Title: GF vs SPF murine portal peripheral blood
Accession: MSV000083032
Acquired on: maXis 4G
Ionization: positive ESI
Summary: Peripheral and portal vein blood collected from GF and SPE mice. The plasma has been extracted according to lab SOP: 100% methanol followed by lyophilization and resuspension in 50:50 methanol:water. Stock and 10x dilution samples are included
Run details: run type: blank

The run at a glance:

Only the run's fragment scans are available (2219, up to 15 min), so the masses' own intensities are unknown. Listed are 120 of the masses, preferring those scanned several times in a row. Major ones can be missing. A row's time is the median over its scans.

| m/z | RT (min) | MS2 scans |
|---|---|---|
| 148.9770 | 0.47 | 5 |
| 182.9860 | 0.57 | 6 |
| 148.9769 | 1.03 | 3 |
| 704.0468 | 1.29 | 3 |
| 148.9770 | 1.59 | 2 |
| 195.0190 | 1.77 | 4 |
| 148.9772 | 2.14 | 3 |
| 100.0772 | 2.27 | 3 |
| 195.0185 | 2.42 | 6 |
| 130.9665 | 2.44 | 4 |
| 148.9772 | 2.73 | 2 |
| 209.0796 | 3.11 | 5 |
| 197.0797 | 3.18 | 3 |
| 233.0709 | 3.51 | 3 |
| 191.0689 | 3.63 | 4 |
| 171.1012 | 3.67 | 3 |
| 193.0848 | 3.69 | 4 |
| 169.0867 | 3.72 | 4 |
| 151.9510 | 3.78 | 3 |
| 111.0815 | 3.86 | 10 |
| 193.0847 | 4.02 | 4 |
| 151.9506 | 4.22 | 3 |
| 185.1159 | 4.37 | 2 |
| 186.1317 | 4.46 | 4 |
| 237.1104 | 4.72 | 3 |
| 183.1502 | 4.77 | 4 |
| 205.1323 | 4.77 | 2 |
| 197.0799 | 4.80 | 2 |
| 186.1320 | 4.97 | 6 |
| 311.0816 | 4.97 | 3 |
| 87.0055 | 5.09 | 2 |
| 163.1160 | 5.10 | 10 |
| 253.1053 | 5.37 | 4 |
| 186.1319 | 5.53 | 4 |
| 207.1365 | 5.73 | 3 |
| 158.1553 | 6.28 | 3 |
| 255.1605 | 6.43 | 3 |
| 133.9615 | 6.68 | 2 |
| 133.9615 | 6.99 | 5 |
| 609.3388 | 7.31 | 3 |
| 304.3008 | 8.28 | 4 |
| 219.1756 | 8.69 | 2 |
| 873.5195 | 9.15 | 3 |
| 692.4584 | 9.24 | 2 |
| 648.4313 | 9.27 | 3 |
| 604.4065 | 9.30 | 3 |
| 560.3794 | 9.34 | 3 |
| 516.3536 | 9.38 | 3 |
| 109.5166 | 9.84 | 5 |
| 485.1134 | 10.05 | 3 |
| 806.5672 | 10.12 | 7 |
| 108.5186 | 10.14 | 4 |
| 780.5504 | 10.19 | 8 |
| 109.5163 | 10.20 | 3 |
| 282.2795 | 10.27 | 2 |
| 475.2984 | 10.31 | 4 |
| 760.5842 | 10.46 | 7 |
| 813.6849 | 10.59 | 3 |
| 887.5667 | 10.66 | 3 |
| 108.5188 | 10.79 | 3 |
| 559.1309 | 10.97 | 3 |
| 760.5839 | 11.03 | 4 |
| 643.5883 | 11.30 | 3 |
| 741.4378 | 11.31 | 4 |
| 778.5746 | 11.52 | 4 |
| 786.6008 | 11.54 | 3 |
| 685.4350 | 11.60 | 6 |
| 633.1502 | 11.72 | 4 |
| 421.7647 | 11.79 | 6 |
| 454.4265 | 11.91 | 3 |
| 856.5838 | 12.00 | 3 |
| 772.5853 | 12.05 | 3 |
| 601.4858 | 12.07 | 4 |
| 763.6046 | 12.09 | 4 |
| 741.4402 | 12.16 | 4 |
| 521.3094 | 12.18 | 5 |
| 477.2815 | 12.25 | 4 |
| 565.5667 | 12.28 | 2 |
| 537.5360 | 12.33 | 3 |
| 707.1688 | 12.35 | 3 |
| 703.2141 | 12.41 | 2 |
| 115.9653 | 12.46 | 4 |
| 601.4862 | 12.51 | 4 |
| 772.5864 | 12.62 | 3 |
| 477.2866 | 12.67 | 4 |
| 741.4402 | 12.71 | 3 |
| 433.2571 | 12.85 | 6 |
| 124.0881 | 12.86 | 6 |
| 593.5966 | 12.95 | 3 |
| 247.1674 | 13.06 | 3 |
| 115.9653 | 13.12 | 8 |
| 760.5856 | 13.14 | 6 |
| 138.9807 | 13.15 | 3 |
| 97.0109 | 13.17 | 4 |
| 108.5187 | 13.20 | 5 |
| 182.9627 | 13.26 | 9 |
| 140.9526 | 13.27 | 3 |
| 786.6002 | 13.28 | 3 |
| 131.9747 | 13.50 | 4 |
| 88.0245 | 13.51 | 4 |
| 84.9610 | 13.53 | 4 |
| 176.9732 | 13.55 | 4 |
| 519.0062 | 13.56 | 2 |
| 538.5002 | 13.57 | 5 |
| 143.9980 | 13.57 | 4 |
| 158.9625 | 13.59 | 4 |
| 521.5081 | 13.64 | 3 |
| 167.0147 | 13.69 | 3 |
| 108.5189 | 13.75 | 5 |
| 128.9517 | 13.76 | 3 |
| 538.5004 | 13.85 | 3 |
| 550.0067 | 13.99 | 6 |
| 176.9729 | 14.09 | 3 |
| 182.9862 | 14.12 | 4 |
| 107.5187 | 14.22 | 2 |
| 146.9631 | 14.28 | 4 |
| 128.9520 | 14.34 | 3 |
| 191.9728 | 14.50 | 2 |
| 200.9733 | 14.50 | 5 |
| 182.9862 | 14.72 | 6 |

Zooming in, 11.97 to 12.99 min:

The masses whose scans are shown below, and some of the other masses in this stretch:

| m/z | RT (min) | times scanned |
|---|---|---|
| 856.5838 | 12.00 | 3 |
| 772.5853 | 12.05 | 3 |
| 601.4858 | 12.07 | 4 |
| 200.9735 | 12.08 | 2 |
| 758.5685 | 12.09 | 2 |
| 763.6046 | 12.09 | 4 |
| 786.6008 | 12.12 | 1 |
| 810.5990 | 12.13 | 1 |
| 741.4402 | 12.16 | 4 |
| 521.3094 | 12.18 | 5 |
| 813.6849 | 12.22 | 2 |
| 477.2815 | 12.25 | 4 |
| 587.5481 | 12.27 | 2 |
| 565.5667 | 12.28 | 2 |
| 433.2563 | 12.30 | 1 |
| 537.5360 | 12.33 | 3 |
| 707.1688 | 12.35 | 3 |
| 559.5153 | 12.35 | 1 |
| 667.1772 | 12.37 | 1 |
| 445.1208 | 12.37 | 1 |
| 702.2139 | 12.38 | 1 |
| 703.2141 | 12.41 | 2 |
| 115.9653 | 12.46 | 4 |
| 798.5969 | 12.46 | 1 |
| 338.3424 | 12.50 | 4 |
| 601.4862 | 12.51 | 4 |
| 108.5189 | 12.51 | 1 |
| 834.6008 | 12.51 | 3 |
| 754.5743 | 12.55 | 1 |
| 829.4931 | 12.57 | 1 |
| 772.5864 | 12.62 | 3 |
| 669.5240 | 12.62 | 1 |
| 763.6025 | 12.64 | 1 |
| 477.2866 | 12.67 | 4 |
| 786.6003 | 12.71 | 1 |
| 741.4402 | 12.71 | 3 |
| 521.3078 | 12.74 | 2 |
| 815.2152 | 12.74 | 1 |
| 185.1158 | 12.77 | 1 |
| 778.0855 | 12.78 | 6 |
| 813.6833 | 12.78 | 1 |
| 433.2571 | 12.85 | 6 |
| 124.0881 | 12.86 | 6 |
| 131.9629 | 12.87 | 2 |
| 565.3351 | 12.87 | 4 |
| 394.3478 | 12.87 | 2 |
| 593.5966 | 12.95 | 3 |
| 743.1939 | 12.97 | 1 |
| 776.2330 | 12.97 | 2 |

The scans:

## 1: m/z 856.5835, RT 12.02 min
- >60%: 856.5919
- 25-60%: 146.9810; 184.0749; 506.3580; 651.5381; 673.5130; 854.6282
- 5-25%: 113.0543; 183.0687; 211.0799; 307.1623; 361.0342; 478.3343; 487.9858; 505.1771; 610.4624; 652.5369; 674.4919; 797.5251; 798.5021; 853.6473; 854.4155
Ion formula probably C48H84NNaO8P+. A better scan would help confirm this. Estimated probability 0.71.
Peak assignments:
- 856.5919 C48H84NNaO8P+ (precursor)
- 652.5369 C42H70NO4+
- 183.0687 C12H9NO+•

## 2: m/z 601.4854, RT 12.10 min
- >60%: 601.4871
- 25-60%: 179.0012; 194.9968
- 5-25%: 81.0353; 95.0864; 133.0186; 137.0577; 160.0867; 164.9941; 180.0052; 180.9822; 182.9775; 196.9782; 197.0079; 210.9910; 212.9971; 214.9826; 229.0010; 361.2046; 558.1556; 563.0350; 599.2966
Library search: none. Formula: undetermined.

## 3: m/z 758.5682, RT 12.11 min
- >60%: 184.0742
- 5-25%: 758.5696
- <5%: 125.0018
Tentatively the lipid PC 34:2 (C42H80NO8P, [M+H]+). Estimated probability 0.54.
Peak assignments:
- 758.5696 C42H81NO8P+ (precursor)
- 184.0742 C5H15NO4P+

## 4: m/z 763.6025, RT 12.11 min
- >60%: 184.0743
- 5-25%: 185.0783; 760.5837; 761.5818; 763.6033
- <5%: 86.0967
Tentatively the lipid PC 34:0 (C42H84NO8P, [M+H]+). What was isolated is the M+1 isotope of that ion. Estimated probability 0.65.

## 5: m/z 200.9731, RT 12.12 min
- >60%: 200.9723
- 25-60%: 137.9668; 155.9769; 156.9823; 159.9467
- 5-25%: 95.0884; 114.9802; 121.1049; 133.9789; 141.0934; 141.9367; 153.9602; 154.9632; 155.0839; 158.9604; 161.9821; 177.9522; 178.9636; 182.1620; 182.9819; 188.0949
Likely inorganic or metal-containing ion. Estimated probability 0.65.

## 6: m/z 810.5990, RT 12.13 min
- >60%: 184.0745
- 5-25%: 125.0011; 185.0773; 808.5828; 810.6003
C46H85NO8P+; most likely C46H84NO8P as [M+H]+. No structure assigned. Estimated probability 0.94. Class: Glycerophospholipids.
Peak assignments:
- 810.6003 C46H85NO8P+ (precursor)
- 184.0745 C5H15NO4P+
- 125.0011 C2H6O4P+

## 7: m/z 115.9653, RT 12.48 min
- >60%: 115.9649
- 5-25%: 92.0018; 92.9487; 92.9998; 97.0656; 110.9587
Likely inorganic or metal-containing ion. A better scan would help confirm this. Estimated probability 0.78.

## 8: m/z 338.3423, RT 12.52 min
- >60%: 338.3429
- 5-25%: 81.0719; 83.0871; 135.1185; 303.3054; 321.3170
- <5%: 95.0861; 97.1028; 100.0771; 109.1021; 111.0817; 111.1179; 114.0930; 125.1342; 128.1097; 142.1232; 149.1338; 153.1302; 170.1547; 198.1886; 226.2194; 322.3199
C22H44NO+; most likely C22H43NO as [M+H]+. No structure assigned. Estimated probability 0.97. Class: Fatty Acyls.
Peak assignments:
- 338.3429 C22H44NO+ (precursor)
- 321.3170 C22H41O+ loss of NH3
- 303.3054 C22H39+ loss of H2O + NH3
- 170.1547 C10H20NO+ loss of C12H24
- 149.1338 C11H17+
- 142.1232 C8H16NO+ loss of C14H28
- 135.1185 C10H15+
- 125.1342 C9H17+
- 114.0930 C6H12NO+
- 111.1179 C8H15+
- 111.0817 C7H11O+
- 109.1021 C8H13+
- 100.0771 C5H10NO+
- 95.0861 C7H11+

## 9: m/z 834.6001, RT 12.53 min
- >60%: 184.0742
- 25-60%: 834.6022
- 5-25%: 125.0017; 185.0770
phosphatidylcholine; PC 40:6; C48H84NO8P; [M+H]+.
Peak assignments:
- 834.6022 C48H85NO8P+ (precursor)
- 184.0742 C5H15NO4P+

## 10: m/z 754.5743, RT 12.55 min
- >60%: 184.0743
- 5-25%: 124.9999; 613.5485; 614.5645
Ion formula probably C43H81NO7P+. Estimated probability 0.82. Class: Glycerophospholipids.
Peak assignments:
- 614.5645 C37H77NO3P+ loss of C6H4O4
- 184.0743 C5H15NO4P+
- 124.9999 C2H6O4P+

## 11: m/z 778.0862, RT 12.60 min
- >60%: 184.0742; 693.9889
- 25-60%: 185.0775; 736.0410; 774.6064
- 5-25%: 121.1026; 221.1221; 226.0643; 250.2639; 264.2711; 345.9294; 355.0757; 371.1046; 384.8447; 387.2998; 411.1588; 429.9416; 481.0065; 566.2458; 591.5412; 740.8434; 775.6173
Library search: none. Formula: undetermined. Mass differences fit C3H6 to 736.0410.

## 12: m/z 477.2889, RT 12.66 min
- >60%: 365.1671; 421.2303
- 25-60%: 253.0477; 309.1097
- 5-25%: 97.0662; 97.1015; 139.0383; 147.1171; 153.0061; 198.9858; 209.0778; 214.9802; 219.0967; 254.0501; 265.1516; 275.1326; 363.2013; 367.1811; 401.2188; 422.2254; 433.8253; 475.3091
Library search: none. Formula: undetermined. Mass differences fit C4H8 to 421.2303.

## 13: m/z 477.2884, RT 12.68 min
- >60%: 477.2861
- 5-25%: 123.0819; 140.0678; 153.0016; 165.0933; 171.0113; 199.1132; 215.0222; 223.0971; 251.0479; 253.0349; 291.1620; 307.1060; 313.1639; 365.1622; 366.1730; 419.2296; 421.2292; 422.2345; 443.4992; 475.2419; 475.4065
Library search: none. Formula: undetermined. Mass differences fit C4H8 to 421.2292.

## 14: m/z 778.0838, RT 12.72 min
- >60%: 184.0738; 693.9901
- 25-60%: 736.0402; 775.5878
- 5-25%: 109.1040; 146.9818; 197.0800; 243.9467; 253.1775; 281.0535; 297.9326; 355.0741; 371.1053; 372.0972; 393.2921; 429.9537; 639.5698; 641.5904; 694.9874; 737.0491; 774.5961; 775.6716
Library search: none. Formula: undetermined. Mass differences fit C3H6 to 736.0402.

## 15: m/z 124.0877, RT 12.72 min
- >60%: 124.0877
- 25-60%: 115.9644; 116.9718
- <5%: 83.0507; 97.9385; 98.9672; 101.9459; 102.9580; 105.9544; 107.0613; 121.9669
Ion formula probably C6H10N3+.

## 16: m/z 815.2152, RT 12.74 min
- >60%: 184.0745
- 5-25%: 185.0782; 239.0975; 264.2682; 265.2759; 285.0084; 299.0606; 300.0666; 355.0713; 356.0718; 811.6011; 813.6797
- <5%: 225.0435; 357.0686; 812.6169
Likely siloxane background ion. A better scan would help confirm this. Estimated probability 0.93.

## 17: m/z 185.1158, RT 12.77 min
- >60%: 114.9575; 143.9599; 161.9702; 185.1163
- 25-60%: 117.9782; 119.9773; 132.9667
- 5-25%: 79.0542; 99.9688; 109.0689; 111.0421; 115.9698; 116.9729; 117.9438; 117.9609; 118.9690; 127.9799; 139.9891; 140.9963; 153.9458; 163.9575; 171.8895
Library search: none. Formula: undetermined.

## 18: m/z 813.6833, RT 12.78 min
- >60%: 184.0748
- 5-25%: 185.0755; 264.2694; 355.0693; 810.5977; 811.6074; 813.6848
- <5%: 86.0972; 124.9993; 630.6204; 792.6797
Probably SM 42:2;O2, C47H93N2O6P, as [M+H]+. Estimated probability 0.77.
Peak assignments:
- 630.6204 C42H80NO2+ loss of C5H14NO4P
- 264.2694 C18H34N+
- 184.0748 C5H15NO4P+
- 124.9993 C4HN2O3+
- 86.0972 C5H12N+

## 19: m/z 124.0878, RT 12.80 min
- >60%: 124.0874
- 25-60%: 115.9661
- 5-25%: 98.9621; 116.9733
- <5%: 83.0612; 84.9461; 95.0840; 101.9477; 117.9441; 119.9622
Ion formula probably C6H10N3+.

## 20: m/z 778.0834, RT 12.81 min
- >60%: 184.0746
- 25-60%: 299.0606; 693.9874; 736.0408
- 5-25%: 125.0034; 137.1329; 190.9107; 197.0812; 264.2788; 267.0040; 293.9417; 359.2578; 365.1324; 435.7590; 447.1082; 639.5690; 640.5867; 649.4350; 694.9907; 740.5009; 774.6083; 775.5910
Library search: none. Formula: undetermined. Mass differences fit C3H6 to 736.0408.

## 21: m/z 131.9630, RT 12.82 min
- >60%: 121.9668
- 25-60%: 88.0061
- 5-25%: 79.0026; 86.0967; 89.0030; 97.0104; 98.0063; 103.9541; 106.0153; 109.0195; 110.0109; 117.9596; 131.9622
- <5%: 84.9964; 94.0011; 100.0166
Likely inorganic or metal-containing ion. A better scan would help confirm this. Estimated probability 0.77.

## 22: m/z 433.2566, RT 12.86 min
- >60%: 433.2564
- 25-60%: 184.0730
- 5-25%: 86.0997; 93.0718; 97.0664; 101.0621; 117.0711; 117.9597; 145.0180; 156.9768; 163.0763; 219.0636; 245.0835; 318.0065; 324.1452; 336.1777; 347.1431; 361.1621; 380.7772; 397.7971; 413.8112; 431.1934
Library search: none. Formula: undetermined.

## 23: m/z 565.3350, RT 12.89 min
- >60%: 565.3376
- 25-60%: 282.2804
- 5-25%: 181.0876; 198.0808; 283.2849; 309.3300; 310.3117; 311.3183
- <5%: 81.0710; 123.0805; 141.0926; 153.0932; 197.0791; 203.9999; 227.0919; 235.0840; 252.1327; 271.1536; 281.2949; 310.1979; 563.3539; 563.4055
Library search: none. Formula: undetermined.

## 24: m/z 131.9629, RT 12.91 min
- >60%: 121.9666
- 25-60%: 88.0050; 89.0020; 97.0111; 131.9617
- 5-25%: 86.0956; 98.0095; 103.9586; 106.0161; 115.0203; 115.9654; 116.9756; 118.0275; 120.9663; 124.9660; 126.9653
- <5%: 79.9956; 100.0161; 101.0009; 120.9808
Likely inorganic or metal-containing ion. A better scan would help confirm this. Estimated probability 0.74.

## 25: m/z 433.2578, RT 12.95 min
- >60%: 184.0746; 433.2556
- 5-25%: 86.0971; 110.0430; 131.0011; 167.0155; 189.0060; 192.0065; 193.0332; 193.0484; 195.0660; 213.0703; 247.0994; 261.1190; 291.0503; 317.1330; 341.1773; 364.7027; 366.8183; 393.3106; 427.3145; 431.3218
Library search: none. Formula: undetermined.

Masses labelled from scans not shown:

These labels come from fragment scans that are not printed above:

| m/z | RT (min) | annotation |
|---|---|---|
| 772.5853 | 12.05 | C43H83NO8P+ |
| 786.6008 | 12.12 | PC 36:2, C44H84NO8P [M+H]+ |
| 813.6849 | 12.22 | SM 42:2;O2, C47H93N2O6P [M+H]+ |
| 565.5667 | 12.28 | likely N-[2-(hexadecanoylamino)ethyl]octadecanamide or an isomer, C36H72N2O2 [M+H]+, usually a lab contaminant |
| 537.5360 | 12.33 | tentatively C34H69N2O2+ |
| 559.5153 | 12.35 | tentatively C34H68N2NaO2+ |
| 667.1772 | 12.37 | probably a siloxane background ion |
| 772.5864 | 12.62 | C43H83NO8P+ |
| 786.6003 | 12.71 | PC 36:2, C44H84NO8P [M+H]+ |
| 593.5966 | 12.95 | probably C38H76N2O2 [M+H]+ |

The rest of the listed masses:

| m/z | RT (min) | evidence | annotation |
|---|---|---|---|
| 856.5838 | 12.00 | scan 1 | tentatively C48H84NNaO8P+ |
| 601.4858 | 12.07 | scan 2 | unassigned |
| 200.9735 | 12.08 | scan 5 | probably an inorganic or metal-containing ion |
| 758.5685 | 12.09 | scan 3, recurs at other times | tentatively PC 34:2, C42H80NO8P [M+H]+ (perhaps background, or a peak's tail) |
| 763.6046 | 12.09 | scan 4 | perhaps an isotope peak of C42H85NO8P+ |
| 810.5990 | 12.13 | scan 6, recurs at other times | probably C46H84NO8P [M+H]+ (perhaps background, or a peak's tail) |
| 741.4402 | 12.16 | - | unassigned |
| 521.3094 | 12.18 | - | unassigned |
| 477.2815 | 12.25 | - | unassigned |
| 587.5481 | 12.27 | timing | probably [M+Na]+ of the molecule that gives 565.5667 (likely N-[2-(hexadecanoylamino)ethyl]octadecanamide or an isomer), usually a lab contaminant |
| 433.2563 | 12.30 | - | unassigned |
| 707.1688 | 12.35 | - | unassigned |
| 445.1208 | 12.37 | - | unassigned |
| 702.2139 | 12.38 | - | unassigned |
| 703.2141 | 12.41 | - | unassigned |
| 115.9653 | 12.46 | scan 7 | probably an inorganic or metal-containing ion |
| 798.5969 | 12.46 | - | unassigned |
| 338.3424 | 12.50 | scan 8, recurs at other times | probably C22H43NO [M+H]+ (perhaps background, or a peak's tail) |
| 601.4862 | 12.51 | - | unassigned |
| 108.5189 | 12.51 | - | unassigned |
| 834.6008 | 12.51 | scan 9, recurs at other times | PC 40:6, C48H84NO8P [M+H]+ (perhaps background, or a peak's tail) |
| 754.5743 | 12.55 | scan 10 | tentatively C43H81NO7P+ |
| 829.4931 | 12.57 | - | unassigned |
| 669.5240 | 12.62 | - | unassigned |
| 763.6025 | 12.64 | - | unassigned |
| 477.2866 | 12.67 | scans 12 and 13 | unassigned |
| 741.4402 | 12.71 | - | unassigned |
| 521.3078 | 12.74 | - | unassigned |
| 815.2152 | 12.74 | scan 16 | probably a siloxane background ion |
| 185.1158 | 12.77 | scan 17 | unassigned |
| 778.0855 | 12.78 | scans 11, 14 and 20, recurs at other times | unassigned (perhaps background, or a peak's tail) |
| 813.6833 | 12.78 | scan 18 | likely SM 42:2;O2, C47H93N2O6P [M+H]+ |
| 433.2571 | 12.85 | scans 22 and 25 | unassigned |
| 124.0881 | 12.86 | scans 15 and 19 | tentatively C6H10N3+ |
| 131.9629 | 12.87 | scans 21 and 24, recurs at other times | probably an inorganic or metal-containing ion (perhaps background, or a peak's tail) |
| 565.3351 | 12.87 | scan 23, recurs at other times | unassigned (perhaps background, or a peak's tail) |
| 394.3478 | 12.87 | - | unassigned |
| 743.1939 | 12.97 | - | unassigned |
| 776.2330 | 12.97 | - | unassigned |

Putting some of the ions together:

- At 12.28 min, 2 masses probably come from one molecule, likely N-[2-(hexadecanoylamino)ethyl]octadecanamide or an isomer (C36H72N2O2), usually a lab contaminant: 565.5667 [M+H]+ and 587.5481 [M+Na]+.